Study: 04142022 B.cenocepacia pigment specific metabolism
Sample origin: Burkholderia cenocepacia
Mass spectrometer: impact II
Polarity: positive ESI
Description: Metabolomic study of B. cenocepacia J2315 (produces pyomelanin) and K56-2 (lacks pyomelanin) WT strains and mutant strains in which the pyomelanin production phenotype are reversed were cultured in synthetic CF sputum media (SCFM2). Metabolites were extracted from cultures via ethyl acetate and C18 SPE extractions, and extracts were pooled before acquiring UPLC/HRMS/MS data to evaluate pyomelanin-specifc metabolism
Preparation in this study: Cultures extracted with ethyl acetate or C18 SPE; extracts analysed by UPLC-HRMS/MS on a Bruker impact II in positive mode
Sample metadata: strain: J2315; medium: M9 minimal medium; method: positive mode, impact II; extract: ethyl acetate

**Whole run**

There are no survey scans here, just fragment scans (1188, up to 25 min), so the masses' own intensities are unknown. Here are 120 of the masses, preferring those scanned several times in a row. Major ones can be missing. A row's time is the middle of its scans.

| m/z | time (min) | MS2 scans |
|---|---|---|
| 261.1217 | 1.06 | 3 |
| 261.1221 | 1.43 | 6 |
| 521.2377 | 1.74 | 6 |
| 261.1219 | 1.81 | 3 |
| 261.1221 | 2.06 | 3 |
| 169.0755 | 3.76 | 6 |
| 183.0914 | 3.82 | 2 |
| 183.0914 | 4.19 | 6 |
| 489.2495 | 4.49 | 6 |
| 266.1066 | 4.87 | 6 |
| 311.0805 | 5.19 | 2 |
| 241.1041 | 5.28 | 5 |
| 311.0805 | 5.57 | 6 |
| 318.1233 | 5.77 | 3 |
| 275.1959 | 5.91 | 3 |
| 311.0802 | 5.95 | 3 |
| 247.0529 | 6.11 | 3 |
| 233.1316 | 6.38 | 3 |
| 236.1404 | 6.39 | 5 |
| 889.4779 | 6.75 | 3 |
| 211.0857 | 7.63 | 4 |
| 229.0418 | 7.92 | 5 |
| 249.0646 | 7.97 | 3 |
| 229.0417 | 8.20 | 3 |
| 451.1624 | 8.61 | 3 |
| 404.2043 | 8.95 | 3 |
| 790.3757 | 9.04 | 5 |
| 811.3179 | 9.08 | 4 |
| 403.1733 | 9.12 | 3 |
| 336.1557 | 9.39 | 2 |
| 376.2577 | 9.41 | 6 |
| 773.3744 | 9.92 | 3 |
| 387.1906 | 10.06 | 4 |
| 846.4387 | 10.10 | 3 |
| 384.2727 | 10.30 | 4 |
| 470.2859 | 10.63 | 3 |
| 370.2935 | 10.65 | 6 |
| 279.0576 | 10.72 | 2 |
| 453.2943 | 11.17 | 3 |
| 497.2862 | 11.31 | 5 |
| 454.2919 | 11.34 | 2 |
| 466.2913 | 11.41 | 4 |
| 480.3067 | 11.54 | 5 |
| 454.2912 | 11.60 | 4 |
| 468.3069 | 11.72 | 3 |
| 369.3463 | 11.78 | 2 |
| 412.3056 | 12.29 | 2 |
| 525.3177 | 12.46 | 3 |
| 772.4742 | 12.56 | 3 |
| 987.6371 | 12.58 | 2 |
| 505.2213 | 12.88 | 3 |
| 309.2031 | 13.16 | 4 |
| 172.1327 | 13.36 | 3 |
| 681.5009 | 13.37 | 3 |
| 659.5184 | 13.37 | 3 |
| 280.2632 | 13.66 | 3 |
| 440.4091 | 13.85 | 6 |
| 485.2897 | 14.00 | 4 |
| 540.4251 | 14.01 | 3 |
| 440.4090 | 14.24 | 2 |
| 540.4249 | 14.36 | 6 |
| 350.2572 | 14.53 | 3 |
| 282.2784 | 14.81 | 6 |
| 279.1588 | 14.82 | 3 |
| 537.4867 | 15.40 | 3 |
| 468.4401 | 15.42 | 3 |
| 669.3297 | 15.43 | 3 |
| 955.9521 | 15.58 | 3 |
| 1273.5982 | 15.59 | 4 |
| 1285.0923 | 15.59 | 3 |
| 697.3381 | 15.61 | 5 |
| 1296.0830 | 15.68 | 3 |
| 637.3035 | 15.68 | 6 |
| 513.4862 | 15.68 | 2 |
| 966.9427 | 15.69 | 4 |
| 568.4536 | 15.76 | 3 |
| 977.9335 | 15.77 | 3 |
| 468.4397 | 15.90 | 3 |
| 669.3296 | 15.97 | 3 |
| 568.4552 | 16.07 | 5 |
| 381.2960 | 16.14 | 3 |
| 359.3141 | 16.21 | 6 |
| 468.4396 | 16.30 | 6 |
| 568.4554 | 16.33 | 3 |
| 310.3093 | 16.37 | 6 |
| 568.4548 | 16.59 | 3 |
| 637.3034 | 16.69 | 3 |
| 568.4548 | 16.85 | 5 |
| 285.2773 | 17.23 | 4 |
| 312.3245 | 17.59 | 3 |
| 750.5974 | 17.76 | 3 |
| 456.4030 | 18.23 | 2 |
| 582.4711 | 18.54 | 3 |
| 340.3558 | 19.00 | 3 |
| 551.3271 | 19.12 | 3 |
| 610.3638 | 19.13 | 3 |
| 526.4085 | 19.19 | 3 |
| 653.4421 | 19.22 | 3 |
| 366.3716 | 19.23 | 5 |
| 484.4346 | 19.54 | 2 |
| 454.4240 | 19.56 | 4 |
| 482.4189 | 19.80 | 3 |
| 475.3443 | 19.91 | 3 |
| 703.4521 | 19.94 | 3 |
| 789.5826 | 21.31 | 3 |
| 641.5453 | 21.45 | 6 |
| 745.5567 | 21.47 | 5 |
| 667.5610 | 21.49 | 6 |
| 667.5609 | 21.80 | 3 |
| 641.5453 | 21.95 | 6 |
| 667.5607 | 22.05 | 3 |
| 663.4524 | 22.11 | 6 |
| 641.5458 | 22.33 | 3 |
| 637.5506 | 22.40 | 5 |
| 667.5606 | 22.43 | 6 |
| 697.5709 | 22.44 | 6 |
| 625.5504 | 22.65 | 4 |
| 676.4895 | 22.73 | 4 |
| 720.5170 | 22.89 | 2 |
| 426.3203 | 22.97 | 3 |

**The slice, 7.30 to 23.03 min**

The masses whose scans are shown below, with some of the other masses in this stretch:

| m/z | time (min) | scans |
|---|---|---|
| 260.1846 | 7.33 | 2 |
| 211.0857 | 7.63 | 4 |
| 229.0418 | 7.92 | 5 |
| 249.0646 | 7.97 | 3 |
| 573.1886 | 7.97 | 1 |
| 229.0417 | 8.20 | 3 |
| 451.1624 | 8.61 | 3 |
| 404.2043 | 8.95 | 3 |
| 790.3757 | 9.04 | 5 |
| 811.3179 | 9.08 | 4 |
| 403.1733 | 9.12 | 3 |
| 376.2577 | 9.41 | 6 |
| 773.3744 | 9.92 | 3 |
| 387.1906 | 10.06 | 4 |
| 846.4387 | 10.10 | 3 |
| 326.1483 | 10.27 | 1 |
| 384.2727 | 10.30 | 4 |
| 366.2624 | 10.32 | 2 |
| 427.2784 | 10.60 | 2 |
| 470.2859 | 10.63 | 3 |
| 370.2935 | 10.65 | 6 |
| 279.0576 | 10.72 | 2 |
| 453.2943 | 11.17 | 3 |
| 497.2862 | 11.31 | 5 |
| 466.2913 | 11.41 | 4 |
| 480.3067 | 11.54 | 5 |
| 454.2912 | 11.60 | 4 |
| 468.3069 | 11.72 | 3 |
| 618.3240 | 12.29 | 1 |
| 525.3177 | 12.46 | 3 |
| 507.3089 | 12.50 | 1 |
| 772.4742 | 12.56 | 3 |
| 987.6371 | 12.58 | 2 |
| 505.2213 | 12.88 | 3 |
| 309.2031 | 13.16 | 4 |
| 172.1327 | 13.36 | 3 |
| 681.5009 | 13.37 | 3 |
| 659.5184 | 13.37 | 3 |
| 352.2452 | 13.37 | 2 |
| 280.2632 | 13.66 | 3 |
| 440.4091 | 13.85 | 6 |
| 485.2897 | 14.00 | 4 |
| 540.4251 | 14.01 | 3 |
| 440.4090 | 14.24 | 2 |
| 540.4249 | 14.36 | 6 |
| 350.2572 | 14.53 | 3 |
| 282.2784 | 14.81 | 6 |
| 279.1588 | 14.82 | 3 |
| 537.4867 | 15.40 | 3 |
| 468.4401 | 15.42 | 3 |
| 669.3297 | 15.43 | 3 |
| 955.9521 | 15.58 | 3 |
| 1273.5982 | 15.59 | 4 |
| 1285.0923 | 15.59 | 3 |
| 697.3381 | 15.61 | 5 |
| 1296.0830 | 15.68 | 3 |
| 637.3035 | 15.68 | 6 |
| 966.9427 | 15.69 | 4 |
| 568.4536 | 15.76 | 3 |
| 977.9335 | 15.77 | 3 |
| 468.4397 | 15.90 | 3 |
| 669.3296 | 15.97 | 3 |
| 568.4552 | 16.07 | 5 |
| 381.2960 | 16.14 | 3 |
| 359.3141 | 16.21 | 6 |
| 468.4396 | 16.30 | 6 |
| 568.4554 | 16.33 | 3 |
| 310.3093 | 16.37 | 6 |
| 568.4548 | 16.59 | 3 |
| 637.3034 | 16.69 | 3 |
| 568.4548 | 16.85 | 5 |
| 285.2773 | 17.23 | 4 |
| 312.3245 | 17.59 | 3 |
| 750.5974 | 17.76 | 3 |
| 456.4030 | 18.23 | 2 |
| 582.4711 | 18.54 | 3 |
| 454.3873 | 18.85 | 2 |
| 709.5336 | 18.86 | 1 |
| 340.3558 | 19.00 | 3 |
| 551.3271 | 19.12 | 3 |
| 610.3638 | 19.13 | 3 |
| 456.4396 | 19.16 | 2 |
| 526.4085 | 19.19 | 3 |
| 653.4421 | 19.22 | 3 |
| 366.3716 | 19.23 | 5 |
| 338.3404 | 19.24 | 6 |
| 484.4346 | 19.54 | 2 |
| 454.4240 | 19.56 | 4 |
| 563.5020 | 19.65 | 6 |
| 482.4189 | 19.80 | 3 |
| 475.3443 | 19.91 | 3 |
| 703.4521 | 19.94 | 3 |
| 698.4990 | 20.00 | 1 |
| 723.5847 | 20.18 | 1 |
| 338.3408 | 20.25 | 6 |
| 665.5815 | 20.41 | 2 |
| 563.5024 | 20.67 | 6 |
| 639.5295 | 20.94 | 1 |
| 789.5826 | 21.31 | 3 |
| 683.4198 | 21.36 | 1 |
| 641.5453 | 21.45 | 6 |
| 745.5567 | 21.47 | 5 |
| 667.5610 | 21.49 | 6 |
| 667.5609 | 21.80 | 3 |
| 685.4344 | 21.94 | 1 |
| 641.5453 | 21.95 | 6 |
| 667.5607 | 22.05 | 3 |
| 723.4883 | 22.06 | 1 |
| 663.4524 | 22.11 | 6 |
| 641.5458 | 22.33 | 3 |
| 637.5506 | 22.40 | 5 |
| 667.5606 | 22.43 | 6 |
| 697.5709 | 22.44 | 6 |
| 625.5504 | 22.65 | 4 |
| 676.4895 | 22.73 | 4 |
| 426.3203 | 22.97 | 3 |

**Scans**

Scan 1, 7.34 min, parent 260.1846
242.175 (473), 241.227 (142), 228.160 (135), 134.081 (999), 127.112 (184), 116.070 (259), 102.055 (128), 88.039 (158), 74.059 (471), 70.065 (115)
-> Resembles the [M+H]+ spectrum of Thr-C8:0 (CCCCCCCC(=O)NC(C(=O)O)C(C)O, m/z 246.1700); the precursor differs by +CH2. Formula C13H25NO4, [M+H]+. The link is tentative.
Peaks: 242.175 C13H24NO3+ loss of H2O; 228.160 C12H22NO3+ loss of CH4O; 134.081 C5H12NO3+; 127.112 C8H15O+; 116.070 C5H10NO2+; 102.055 C4H8NO2+; 88.039 C3H6NO2+; 74.059 C3H8NO+; 70.065 C4H8N+

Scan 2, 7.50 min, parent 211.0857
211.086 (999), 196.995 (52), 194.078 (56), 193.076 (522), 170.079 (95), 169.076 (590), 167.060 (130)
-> C13H10N2O, seen as [M+H]+; assigned to 1-acetyl beta carboline, CC(=O)c1nccc2c1[nH]c1ccccc12. Likely class: Harmala alkaloids.
Peaks: 211.086 C13H11N2O+ precursor; 193.076 C13H9N2+ loss of H2O; 169.076 C11H9N2+ loss of C2H2O; 167.060 C11H7N2+ loss of C2H4O
Candidates for C13H10N2O [M+H]+, with the chance of each: 1-acetyl beta carboline, CC(=O)c1nccc2c1[nH]c1ccccc12 0.92; none of these 0.08

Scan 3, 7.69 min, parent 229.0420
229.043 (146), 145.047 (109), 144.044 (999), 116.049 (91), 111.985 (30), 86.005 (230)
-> Ion C12H9N2OS+, likely [M+H]+ of C12H8N2OS; structure open. Likely class: Indoles and derivatives.
Peaks: 229.043 C12H9N2OS+ precursor; 144.044 C9H6NO+ loss of C3H3NS; 116.049 C8H6N+; 86.005 C3H4NS+

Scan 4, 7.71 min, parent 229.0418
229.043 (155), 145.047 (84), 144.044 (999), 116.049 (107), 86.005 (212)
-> Ion C12H9N2OS+, likely [M+H]+ of C12H8N2OS; structure open. Likely class: Indoles and derivatives.
Peaks: 229.043 C12H9N2OS+ precursor; 144.044 C9H6NO+ loss of C3H3NS; 116.049 C8H6N+; 86.005 C3H4NS+

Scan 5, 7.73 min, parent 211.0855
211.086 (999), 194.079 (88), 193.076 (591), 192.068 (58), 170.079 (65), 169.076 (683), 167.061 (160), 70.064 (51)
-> C13H10N2O, seen as [M+H]+; assigned to 1-acetyl beta carboline, CC(=O)c1nccc2c1[nH]c1ccccc12. Likely class: Harmala alkaloids.
Peaks: 211.086 C13H11N2O+ precursor; 193.076 C13H9N2+ loss of H2O; 169.076 C11H9N2+ loss of C2H2O; 167.061 C11H7N2+ loss of C2H4O
Candidates for C13H10N2O [M+H]+, with the chance of each: 1-acetyl beta carboline, CC(=O)c1nccc2c1[nH]c1ccccc12 0.93; none of these 0.07

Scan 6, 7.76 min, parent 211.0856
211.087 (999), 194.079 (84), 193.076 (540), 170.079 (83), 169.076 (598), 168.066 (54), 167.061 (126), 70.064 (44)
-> C13H10N2O, seen as [M+H]+; assigned to 1-acetyl beta carboline, CC(=O)c1nccc2c1[nH]c1ccccc12. Likely class: Harmala alkaloids.
Peaks: 211.087 C13H11N2O+ precursor; 193.076 C13H9N2+ loss of H2O; 169.076 C11H9N2+ loss of C2H2O; 167.061 C11H7N2+ loss of C2H4O
Candidates for C13H10N2O [M+H]+, with the chance of each: 1-acetyl beta carboline, CC(=O)c1nccc2c1[nH]c1ccccc12 0.93; none of these 0.07

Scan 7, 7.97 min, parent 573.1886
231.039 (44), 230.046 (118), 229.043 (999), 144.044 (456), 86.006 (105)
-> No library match. Tentative formulas, best first: C28H33N2O9S+, score 0.16.

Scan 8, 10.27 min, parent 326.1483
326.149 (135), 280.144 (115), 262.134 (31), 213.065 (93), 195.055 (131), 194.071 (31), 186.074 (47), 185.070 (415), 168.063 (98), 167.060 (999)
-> Ion C18H20N3O3+, likely [M+H]+ of C18H19N3O3; structure open.
Peaks: 326.149 C18H20N3O3+ precursor; 280.144 C17H18N3O+ loss of CH2O2; 213.065 C12H9N2O2+; 195.055 C12H7N2O+; 185.070 C11H9N2O+; 167.060 C11H7N2+
Candidates for C18H19N3O3 [M+H]+, with the chance of each: CC(C)CC(NC(=O)c1cc2c(cn1)[nH]c1ccccc12)C(=O)O 0.51; CCC(C)C(NC(=O)c1cc2c(cn1)[nH]c1ccccc12)C(=O)O 0.07; none of these 0.42

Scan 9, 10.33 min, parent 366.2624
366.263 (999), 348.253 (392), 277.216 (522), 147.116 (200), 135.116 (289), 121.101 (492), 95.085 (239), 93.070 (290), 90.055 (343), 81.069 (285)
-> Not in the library, but it fragments like FA 18:2 amide of alanine offset by +13.9793 = +O -H2. Formula C21H35NO4, [M+H]+. The scaffold is a hypothesis.
Peaks: 366.263 C21H36NO4+ precursor; 277.216 C18H29O2+ loss of C3H7NO2; 147.116 C11H15+; 135.116 C10H15+; 121.101 C9H13+; 95.085 C7H11+; 93.070 C7H9+; 90.055 C3H8NO2+; 81.069 C6H9+

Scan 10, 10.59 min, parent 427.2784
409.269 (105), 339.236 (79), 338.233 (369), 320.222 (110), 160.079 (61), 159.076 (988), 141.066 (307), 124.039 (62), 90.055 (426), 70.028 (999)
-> Ion C22H39N2O6+, likely [M+H]+ of C22H38N2O6; structure open. Likely class: Carboxylic acids and derivatives.
Peaks: 409.269 C22H37N2O5+ loss of H2O; 338.233 C19H32NO4+ loss of C3H7NO2; 320.222 C19H30NO3+; 159.076 C6H11N2O3+; 141.066 C6H9N2O2+; 124.039 C6H6NO2+; 90.055 C3H8NO2+; 70.028 C3H4NO+

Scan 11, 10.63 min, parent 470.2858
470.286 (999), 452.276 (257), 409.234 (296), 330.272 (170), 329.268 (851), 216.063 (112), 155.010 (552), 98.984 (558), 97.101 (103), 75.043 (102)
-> Ion C21H45NO8P+, likely [M+H]+ of C21H44NO8P; structure open. Likely class: Glycerophospholipids.
Peaks: 470.286 C21H45NO8P+ precursor; 452.276 C21H43NO7P+ loss of H2O; 409.234 C19H38O7P+ loss of C2H7NO; 329.268 C19H37O4+; 216.063 C5H15NO6P+; 155.010 C3H8O5P+; 98.984 H4O4P+; 97.101 C7H13+; 75.043 C3H7O2+
Candidates for C21H44NO8P [M+H]+, with the chance of each: NCCOP(=O)(O)OCC(O)COCCCCCCCCCCCCCCCC(=O)O (in silico) 0.10; none of these 0.90

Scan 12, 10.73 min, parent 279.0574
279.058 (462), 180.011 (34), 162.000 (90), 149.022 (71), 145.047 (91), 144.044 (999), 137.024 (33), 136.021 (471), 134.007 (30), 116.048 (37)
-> Ion C16H11N2OS+, likely [M+H]+ of C16H10N2OS; structure open.
Peaks: 279.058 C16H11N2OS+ precursor; 144.044 C9H6NO+; 136.021 C7H6NS+
Candidates for C16H10N2OS [M+H]+, with the chance of each: O=C(c1nc2ccccc2s1)c1c[nH]c2ccccc12 (in silico) 0.21; none of these 0.79

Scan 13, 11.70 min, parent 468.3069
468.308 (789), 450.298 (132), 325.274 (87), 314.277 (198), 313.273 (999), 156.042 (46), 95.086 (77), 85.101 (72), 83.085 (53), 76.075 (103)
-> The ion is C22H47NO7P+. Likely class: Glycerophospholipids.
Peaks: 468.308 C22H47NO7P+ precursor; 450.298 C22H45NO6P+ loss of H2O; 325.274 C20H37O3+; 313.273 C19H37O3+; 156.042 C3H11NO4P+; 95.086 C7H11+; 85.101 C6H13+; 83.085 C6H11+; 76.075 C3H10NO+

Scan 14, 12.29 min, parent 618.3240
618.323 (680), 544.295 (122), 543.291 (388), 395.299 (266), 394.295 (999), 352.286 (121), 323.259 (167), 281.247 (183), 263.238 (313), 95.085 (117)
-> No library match. Formula: undetermined. Neutral losses: C2H5NO2 to 543.291. Fragments with one fitting formula: 95.085 C7H11+.

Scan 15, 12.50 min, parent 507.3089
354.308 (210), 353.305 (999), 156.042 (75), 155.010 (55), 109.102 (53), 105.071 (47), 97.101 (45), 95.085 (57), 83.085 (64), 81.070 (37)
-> Tentative composition C25H48O8P+. This ion alone may not settle the call.
Peaks: 353.305 C22H41O3+; 155.010 C3H8O5P+; 109.102 C8H13+; 97.101 C7H13+; 95.085 C7H11+; 83.085 C6H11+

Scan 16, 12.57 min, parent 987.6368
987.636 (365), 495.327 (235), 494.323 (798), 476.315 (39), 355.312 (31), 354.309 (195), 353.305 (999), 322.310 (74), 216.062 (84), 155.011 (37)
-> Tentative composition C48H97N2O14P2+. Likely class: Glycerophospholipids.
Peaks: 987.636 C48H97N2O14P2+ precursor; 353.305 C22H41O3+; 322.310 C21H40NO+; 216.062 C5H15NO6P+

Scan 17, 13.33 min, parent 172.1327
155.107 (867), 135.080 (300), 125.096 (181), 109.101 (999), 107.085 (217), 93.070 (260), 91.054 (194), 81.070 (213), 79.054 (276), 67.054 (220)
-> The ion is C9H18NO2+.
Peaks: 155.107 C9H15O2+ loss of NH3; 125.096 C8H13O+ loss of CH5NO; 109.101 C8H13+ loss of CH5NO2; 107.085 C8H11+; 93.070 C7H9+; 91.054 C7H7+; 81.070 C6H9+ loss of C3H9NO2; 79.054 C6H7+; 67.054 C5H7+

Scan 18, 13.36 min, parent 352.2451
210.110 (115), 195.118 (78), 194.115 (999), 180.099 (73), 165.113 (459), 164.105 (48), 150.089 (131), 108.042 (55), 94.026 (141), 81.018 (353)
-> Ion C18H35NNaO4+, likely [M+Na]+ of C18H35NO4; structure open.
Peaks: 210.110 C9H17NNaO3+; 194.115 C9H17NNaO2+; 180.099 C8H15NNaO2+; 165.113 C7H17O4+; 164.105 C8H15NNaO+; 150.089 C7H13NNaO+; 108.042 C4H7NNaO+; 94.026 C3H5NNaO+
Candidates for C18H35NO4 [M+Na]+, with the chance of each: CCCCCCCCC1OOC(CCCCCCCC(N)=O)O1 (in silico) 0.19; none of these 0.81

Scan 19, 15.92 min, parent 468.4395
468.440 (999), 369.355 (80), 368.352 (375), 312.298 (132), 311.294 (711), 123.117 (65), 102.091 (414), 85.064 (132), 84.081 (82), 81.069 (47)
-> Tentatively CCCCCCCCCCCCCCCCCC(=O)OCCN1C(C)(C)CC(O)CC1(C)C or a related isomer (C29H57NO3, [M+H]+).
Peaks: 468.440 C29H58NO3+ precursor; 368.352 C23H46NO2+; 311.294 C20H39O2+; 123.117 C9H15+; 102.091 C5H12NO+; 85.064 C5H9O+; 84.081 C5H10N+; 81.069 C6H9+

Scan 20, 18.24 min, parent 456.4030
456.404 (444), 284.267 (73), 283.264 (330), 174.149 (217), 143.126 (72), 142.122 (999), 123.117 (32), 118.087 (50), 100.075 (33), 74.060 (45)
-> Tentative composition C27H54NO4+.
Peaks: 456.404 C27H54NO4+ precursor; 283.264 C18H35O2+; 174.149 C9H20NO2+; 142.122 C8H16NO+; 118.087 C5H12NO2+; 74.060 C3H8NO+

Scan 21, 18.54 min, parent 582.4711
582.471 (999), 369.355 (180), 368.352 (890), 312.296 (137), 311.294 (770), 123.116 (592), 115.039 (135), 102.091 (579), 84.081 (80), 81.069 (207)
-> The ion is C34H64NO6+.
Peaks: 582.471 C34H64NO6+ precursor; 368.352 C23H46NO2+; 311.294 C20H39O2+; 123.116 C9H15+; 115.039 C5H7O3+; 102.091 C5H12NO+; 84.081 C5H10N+; 81.069 C6H9+

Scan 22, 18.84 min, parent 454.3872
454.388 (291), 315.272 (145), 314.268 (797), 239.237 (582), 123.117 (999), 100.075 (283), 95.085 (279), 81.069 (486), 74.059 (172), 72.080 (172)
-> The ion is C27H52NO4+.
Peaks: 454.388 C27H52NO4+ precursor; 314.268 C18H36NO3+; 239.237 C16H31O+; 123.117 C9H15+; 100.075 C5H10NO+; 95.085 C7H11+; 81.069 C6H9+; 74.059 C3H8NO+; 72.080 C4H10N+

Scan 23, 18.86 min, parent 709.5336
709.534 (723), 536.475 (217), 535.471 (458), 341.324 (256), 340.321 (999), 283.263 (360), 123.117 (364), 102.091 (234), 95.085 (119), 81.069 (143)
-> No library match. Formula: undetermined. Fragments with one fitting formula: 123.117 C9H15+, 102.091 C5H12NO+, 95.085 C7H11+, 81.069 C6H9+.

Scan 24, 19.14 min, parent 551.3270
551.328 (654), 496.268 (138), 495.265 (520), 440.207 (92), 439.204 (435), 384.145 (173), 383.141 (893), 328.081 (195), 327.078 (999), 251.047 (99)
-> The ion is C34H48O4P+. Likely class: Organic phosphoric acids and derivatives.
Peaks: 551.328 C34H48O4P+ precursor; 495.265 C30H40O4P+ loss of C4H8; 439.204 C26H32O4P+; 383.141 C22H24O4P+; 327.078 C18H16O4P+; 251.047 C12H12O4P+

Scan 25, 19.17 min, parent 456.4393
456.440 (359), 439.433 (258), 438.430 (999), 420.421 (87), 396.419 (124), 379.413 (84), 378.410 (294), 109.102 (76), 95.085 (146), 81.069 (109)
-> Likely the lipid Cer 28:0;O2 (C28H57NO3, [M+H]+).
Peaks: 456.440 C28H58NO3+ precursor; 438.430 C28H56NO2+ loss of H2O; 420.421 C28H54NO+ loss of 2 H2O; 396.419 C26H54NO+ loss of C2H4O2; 378.410 C26H52N+ loss of C2H6O3; 109.102 C8H13+; 95.085 C7H11+; 81.069 C6H9+

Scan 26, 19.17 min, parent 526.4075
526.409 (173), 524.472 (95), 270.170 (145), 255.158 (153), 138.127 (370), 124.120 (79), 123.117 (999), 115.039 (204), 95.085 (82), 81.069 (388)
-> Tentative composition C30H56NO6+.
Peaks: 526.409 C30H56NO6+ precursor; 270.170 C14H24NO4+; 255.158 C14H23O4+; 138.127 C9H16N+; 123.117 C9H15+; 115.039 C5H7O3+; 95.085 C7H11+; 81.069 C6H9+

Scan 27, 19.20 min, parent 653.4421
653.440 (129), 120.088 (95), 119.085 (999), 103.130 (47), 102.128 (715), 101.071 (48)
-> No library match. Formula: undetermined. Fragments with one fitting formula: 119.085 C9H11+, 102.128 C6H16N+.

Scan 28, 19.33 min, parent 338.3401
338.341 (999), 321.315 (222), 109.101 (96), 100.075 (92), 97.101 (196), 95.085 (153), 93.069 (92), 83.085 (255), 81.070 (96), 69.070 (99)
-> Ion C22H44NO+, likely [M+H]+ of C22H43NO; structure open. Likely class: Fatty Acyls.
Peaks: 338.341 C22H44NO+ precursor; 321.315 C22H41O+ loss of NH3; 109.101 C8H13+; 100.075 C5H10NO+; 97.101 C7H13+; 95.085 C7H11+; 93.069 C7H9+; 83.085 C6H11+; 81.070 C6H9+; 69.070 C5H9+

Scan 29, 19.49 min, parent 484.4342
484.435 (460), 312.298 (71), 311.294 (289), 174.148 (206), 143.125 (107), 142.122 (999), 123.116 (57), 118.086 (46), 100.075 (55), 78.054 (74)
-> Tentative composition C29H58NO4+. Likely class: Fatty Acyls.
Peaks: 484.435 C29H58NO4+ precursor; 311.294 C20H39O2+; 174.148 C9H20NO2+; 142.122 C8H16NO+; 123.116 C9H15+; 118.086 C5H12NO2+; 100.075 C5H10NO+; 78.054 C2H8NO2+

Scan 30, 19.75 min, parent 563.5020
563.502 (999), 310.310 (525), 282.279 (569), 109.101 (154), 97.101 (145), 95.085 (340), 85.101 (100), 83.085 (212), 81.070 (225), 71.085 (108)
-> Tentative composition C36H67O4+. The call may need more than this one scan.
Peaks: 563.502 C36H67O4+ precursor; 109.101 C8H13+; 97.101 C7H13+; 95.085 C7H11+; 85.101 C6H13+; 83.085 C6H11+; 81.070 C6H9+; 71.085 C5H11+

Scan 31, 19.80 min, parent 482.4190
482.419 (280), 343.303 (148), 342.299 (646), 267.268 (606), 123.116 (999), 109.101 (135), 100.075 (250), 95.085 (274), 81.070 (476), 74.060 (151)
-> Tentative composition C29H56NO4+.
Peaks: 482.419 C29H56NO4+ precursor; 342.299 C20H40NO3+; 267.268 C18H35O+; 123.116 C9H15+; 109.101 C8H13+; 100.075 C5H10NO+; 95.085 C7H11+; 81.070 C6H9+; 74.060 C3H8NO+

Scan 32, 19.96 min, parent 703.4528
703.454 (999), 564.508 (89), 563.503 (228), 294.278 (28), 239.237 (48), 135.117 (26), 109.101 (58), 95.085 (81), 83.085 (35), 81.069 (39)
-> Tentative composition C42H64NaO7+. This ion alone may not settle the call.

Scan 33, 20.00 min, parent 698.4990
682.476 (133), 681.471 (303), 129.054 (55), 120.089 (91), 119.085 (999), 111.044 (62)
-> Ion C42H68NO7+, likely [M+NH4]+ of C42H64O7; structure open.
Peaks: 681.471 C42H65O7+ loss of NH3; 129.054 C6H9O3+; 119.085 C9H11+; 111.044 C6H7O2+
Candidates for C42H64O7 [M+NH4]+, with the chance of each: CCCCCCCCCCCCCCCCCC(=O)OCC(O)C1OC(c2ccc(C)c(C)c2)OC2COC(c3ccc(C)c(C)c3)OC21 0.33; none of these 0.67

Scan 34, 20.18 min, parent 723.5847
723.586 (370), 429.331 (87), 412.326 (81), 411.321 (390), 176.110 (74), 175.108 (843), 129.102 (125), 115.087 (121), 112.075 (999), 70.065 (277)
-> Tentative composition C42H79N2O7+.
Peaks: 723.586 C42H79N2O7+ precursor; 429.331 C23H45N2O5+; 411.321 C23H43N2O4+; 175.108 C7H15N2O3+; 129.102 C6H13N2O+; 115.087 C5H11N2O+; 112.075 C6H10NO+; 70.065 C4H8N+

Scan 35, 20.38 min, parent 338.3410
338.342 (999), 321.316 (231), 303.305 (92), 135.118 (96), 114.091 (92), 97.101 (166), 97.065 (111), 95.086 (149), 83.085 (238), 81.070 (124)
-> Ion C22H44NO+, likely [M+H]+ of C22H43NO; structure open. Likely class: Fatty Acyls.
Peaks: 338.342 C22H44NO+ precursor; 321.316 C22H41O+ loss of NH3; 303.305 C22H39+ loss of H2O + NH3; 114.091 C6H12NO+; 97.101 C7H13+; 97.065 C6H9O+; 95.086 C7H11+; 83.085 C6H11+; 81.070 C6H9+

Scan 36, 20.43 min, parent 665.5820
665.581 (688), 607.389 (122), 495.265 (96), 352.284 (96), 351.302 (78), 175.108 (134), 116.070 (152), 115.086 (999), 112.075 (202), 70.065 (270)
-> Ion C40H77N2O5+, likely [M+H]+ of C40H76N2O5; structure open. Likely class: Carboxylic acids and derivatives.
Peaks: 665.581 C40H77N2O5+ precursor; 352.284 C21H38NO3+; 175.108 C7H15N2O3+; 116.070 C5H10NO2+; 115.086 C5H11N2O+; 112.075 C6H10NO+; 70.065 C4H8N+
Candidates for C40H76N2O5 [M+H]+, with the chance of each: CCCCCCCCCCCCCC(CC(=O)NC(CCCN)C(=O)O)OC(=O)CCCCCCCCCC1CC1CCCCCC 0.18; CCCCCCCCCC=CCCCCCCCC(=O)OC(CCCCCCCC)CCCCCCC(=O)NC(CCCN)C(=O)O 0.09; CCCCCCC=CCCCCCCCC(=O)OC(CCCCCCCCCC)CCCCCCCC(=O)NC(CCCN)C(=O)O 0.06; CCCCCCCCC=CCCCC(CCCCCCCC(=O)NC(CCCN)C(=O)O)OC(=O)CCCCCCCCCCCC 0.06; none of these 0.61

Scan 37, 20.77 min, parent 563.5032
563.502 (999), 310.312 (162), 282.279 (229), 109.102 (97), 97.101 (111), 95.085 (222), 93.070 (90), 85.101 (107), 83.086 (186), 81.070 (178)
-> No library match. Formula: undetermined. Fragments with one fitting formula: 109.102 C8H13+, 97.101 C7H13+, 95.085 C7H11+, 93.070 C7H9+, 85.101 C6H13+, 83.086 C6H11+, 81.070 C6H9+.

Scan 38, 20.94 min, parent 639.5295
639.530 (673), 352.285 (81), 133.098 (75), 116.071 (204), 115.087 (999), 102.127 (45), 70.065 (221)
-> Ion C37H71N2O6+, likely [M+H]+ of C37H70N2O6; structure open.
Peaks: 639.530 C37H71N2O6+ precursor; 352.285 C21H38NO3+; 133.098 C5H13N2O2+; 116.071 C5H10NO2+; 115.087 C5H11N2O+; 102.127 C6H16N+; 70.065 C4H8N+

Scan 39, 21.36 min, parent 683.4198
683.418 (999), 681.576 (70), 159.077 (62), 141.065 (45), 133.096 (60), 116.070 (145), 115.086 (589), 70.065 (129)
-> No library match. Formula: undetermined. Fragments with one fitting formula: 141.065 C6H9N2O2+, 133.096 C5H13N2O2+, 116.070 C5H10NO2+, 115.086 C5H11N2O+, 70.065 C4H8N+. Possible markers: 70.065 (proline immonium).

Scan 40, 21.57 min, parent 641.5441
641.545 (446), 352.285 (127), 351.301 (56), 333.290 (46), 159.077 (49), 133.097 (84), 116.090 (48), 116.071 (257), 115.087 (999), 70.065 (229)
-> Ion C37H73N2O6+, likely [M+H]+ of C37H72N2O6; structure open.
Peaks: 641.545 C37H73N2O6+ precursor; 352.285 C21H38NO3+; 351.301 C21H39N2O2+; 333.290 C21H37N2O+; 159.077 C6H11N2O3+; 133.097 C5H13N2O2+; 116.071 C5H10NO2+; 115.087 C5H11N2O+; 70.065 C4H8N+

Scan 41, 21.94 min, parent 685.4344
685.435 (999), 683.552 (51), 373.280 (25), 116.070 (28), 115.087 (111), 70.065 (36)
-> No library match. Formula: undetermined. Fragments with one fitting formula: 116.070 C5H10NO2+, 115.087 C5H11N2O+, 70.065 C4H8N+. Possible markers: 70.065 (proline immonium).

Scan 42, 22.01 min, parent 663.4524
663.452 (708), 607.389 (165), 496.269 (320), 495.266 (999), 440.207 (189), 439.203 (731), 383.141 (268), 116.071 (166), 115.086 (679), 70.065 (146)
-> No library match. Formula: undetermined. Neutral losses: C4H8 to 607.389. Fragments with one fitting formula: 116.071 C5H10NO2+, 115.086 C5H11N2O+, 70.065 C4H8N+.

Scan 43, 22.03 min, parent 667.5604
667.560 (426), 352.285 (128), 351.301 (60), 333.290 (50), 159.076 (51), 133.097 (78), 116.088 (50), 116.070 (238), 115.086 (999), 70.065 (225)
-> Ion C39H75N2O6+, likely [M+H]+ of C39H74N2O6; structure open. Likely class: Carboxylic acids and derivatives.
Peaks: 667.560 C39H75N2O6+ precursor; 352.285 C21H38NO3+; 351.301 C21H39N2O2+; 333.290 C21H37N2O+; 159.076 C6H11N2O3+; 133.097 C5H13N2O2+; 116.070 C5H10NO2+; 115.086 C5H11N2O+; 70.065 C4H8N+
Candidates for C39H74N2O6 [M+H]+, with the chance of each: CCCCCCC=CCCCCCCCC(O)CC(=O)OC(CCCCCCCCCCCCC)CC(=O)NC(CCCN)C(=O)O (in silico) 0.11; none of these 0.89

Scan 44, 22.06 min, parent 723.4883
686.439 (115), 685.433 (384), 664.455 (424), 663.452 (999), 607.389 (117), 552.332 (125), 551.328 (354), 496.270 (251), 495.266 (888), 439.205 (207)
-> Tentative composition C39H73NaO8P+. This ion alone may not settle the call. Some main peaks are unassigned, so the spectrum may be mixed.

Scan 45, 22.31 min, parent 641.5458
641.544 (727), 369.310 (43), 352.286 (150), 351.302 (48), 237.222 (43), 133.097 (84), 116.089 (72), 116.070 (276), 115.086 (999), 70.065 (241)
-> Ion C37H73N2O6+, likely [M+H]+ of C37H72N2O6; structure open.
Peaks: 641.544 C37H73N2O6+ precursor; 369.310 C21H41N2O3+; 352.286 C24H36N2+•; 351.302 C26H39+; 133.097 C5H13N2O2+; 116.070 C5H10NO2+; 115.086 C5H11N2O+; 70.065 C4H8N+

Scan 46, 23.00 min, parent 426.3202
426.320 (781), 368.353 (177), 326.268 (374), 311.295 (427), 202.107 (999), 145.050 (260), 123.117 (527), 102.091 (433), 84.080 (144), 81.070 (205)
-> Tentative composition C24H44NO5+.
Peaks: 426.320 C24H44NO5+ precursor; 326.268 C19H36NO3+; 311.295 C20H39O2+; 202.107 C9H16NO4+; 145.050 C6H9O4+; 123.117 C9H15+; 102.091 C5H12NO+; 84.080 C5H10N+; 81.070 C6H9+

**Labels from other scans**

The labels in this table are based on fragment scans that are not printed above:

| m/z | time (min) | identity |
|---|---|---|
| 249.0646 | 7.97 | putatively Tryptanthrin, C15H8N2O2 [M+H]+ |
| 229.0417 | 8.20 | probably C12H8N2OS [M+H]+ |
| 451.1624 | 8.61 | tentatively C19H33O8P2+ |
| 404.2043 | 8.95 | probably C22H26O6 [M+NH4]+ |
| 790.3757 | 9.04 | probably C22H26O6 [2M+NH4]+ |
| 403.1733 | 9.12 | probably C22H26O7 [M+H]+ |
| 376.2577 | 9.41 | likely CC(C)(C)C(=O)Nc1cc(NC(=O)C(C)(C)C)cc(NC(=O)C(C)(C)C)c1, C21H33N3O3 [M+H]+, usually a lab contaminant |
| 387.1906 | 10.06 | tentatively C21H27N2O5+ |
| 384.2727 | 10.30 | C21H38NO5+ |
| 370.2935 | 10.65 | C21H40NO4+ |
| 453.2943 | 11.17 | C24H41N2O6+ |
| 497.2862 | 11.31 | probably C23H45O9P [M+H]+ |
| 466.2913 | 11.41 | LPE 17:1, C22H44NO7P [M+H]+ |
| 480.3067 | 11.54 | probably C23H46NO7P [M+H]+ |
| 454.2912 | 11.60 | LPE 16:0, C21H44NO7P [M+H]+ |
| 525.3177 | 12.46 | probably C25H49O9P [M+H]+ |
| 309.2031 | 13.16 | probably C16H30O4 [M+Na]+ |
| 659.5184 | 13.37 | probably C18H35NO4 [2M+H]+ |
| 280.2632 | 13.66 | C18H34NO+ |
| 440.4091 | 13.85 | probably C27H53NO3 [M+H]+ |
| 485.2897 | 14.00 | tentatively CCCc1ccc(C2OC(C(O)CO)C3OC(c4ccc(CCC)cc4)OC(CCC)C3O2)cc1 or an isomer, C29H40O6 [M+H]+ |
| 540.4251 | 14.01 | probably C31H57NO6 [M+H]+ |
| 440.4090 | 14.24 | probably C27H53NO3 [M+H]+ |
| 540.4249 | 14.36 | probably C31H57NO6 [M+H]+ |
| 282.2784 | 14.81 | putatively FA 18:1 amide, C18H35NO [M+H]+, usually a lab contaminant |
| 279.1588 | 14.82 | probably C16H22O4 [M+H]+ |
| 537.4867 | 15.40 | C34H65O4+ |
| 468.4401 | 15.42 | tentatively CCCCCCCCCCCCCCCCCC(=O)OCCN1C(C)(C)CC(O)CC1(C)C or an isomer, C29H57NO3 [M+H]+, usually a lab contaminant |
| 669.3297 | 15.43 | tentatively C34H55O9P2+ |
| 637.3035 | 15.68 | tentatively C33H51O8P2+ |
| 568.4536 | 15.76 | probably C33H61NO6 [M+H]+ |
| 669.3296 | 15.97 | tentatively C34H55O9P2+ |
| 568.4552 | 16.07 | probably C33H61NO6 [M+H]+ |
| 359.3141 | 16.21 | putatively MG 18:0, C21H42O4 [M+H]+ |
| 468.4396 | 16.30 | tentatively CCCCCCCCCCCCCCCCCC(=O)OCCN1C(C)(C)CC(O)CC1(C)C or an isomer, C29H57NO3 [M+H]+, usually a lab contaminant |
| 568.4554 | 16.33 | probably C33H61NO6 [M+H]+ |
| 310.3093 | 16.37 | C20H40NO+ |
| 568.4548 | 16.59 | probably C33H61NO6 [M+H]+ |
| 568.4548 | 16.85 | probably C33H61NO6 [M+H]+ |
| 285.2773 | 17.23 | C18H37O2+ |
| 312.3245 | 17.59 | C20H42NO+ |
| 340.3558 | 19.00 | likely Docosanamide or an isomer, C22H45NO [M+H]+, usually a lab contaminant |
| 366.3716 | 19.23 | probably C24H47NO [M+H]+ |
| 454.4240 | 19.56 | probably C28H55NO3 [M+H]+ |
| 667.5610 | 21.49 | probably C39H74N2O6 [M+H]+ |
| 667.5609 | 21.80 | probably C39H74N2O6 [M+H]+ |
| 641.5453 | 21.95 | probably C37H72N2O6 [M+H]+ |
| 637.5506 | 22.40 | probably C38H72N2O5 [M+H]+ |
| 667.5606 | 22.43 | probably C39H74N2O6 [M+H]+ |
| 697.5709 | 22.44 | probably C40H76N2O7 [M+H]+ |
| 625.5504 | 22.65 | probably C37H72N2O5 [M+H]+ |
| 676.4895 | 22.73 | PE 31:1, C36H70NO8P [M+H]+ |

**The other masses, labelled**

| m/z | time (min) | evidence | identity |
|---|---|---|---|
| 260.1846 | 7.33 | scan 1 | probably C13H25NO4 [M+H]+ |
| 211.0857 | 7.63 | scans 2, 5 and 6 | 1-acetyl beta carboline, C13H10N2O [M+H]+ |
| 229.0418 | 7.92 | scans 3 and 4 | probably C12H8N2OS [M+H]+ |
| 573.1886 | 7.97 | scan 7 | unlabelled |
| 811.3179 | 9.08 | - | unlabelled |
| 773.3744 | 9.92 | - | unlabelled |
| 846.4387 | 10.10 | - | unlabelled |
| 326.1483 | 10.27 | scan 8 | probably C18H19N3O3 [M+H]+ |
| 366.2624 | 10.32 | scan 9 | probably C21H35NO4 [M+H]+ |
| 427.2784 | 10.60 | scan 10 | probably C22H38N2O6 [M+H]+ |
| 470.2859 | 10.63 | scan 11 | probably C21H44NO8P [M+H]+ |
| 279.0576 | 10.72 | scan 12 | probably C16H10N2OS [M+H]+ |
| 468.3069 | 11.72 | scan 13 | C22H47NO7P+ |
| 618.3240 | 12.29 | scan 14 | unlabelled |
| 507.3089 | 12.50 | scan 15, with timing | probably [M+H-H2O]+ of the molecule that gives 525.3177 (C25H49O9P) |
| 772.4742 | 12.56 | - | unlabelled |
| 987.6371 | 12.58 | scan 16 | tentatively C48H97N2O14P2+ |
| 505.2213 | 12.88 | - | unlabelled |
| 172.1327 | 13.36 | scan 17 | C9H18NO2+ |
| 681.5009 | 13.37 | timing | probably [2M+Na]+ of the molecule that gives 352.2452 (C18H35NO4) |
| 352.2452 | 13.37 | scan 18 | probably C18H35NO4 [M+Na]+ |
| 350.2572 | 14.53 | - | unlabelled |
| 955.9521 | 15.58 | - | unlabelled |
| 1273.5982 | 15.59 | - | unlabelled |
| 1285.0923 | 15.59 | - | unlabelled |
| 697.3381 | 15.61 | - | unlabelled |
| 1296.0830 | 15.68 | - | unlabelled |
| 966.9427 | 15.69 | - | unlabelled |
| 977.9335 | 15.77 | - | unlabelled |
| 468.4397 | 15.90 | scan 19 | tentatively CCCCCCCCCCCCCCCCCC(=O)OCCN1C(C)(C)CC(O)CC1(C)C or an isomer, C29H57NO3 [M+H]+, usually a lab contaminant |
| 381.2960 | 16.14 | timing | probably [M+Na]+ of the molecule that gives 359.3141 (putatively MG 18:0) |
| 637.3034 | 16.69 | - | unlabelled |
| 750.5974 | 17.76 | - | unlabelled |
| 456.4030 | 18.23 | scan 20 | tentatively C27H54NO4+ |
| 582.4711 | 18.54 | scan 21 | C34H64NO6+ |
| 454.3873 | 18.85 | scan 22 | C27H52NO4+ |
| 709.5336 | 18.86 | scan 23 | unlabelled |
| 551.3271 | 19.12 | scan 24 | C34H48O4P+ |
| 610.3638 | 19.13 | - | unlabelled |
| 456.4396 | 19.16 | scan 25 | likely Cer 28:0;O2, C28H57NO3 [M+H]+ |
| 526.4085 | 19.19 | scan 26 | tentatively C30H56NO6+ |
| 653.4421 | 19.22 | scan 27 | unlabelled |
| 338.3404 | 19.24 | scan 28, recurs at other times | probably C22H43NO [M+H]+ (perhaps background, or a peak's tail) |
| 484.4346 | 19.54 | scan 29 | tentatively C29H58NO4+ |
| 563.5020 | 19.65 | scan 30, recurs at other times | tentatively C36H67O4+ (perhaps background, or a peak's tail) |
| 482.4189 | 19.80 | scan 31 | tentatively C29H56NO4+ |
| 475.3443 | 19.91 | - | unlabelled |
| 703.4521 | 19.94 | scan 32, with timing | probably [M+Na]+ of the molecule that gives 698.4990 (C42H64O7) |
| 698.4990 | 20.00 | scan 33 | probably C42H64O7 [M+NH4]+ |
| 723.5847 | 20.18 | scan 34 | tentatively C42H79N2O7+ |
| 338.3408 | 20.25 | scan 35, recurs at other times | probably C22H43NO [M+H]+ (perhaps background, or a peak's tail) |
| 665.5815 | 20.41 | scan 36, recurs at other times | probably C40H76N2O5 [M+H]+ (perhaps background, or a peak's tail) |
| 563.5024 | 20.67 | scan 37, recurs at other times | unlabelled (perhaps background, or a peak's tail) |
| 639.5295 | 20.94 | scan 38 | probably C37H70N2O6 [M+H]+ |
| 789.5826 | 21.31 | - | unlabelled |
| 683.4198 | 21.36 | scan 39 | unlabelled |
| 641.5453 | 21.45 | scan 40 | probably C37H72N2O6 [M+H]+ |
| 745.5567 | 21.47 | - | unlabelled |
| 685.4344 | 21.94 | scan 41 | unlabelled |
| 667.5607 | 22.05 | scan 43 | probably C39H74N2O6 [M+H]+ |
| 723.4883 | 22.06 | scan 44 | tentatively C39H73NaO8P+ (the spectrum may be mixed) |
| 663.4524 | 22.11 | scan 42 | unlabelled |
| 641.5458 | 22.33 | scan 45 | probably C37H72N2O6 [M+H]+ |
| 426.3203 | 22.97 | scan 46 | tentatively C24H44NO5+ |

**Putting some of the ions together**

- At 12.46 min, 2 masses probably come from one molecule, C25H49O9P: 525.3177 [M+H]+ and 507.3089 [M+H-H2O]+.
- At 13.37 min, 2 masses probably come from one molecule, C18H35NO4: 352.2452 [M+Na]+ and 681.5009 [2M+Na]+.
- At 16.21 min, 2 masses probably come from one molecule, putatively MG 18:0 (C21H42O4): 359.3141 [M+H]+ and 381.2960 [M+Na]+.
- At 20.00 min, 2 masses probably come from one molecule, C42H64O7: 698.4990 [M+NH4]+ and 703.4521 [M+Na]+.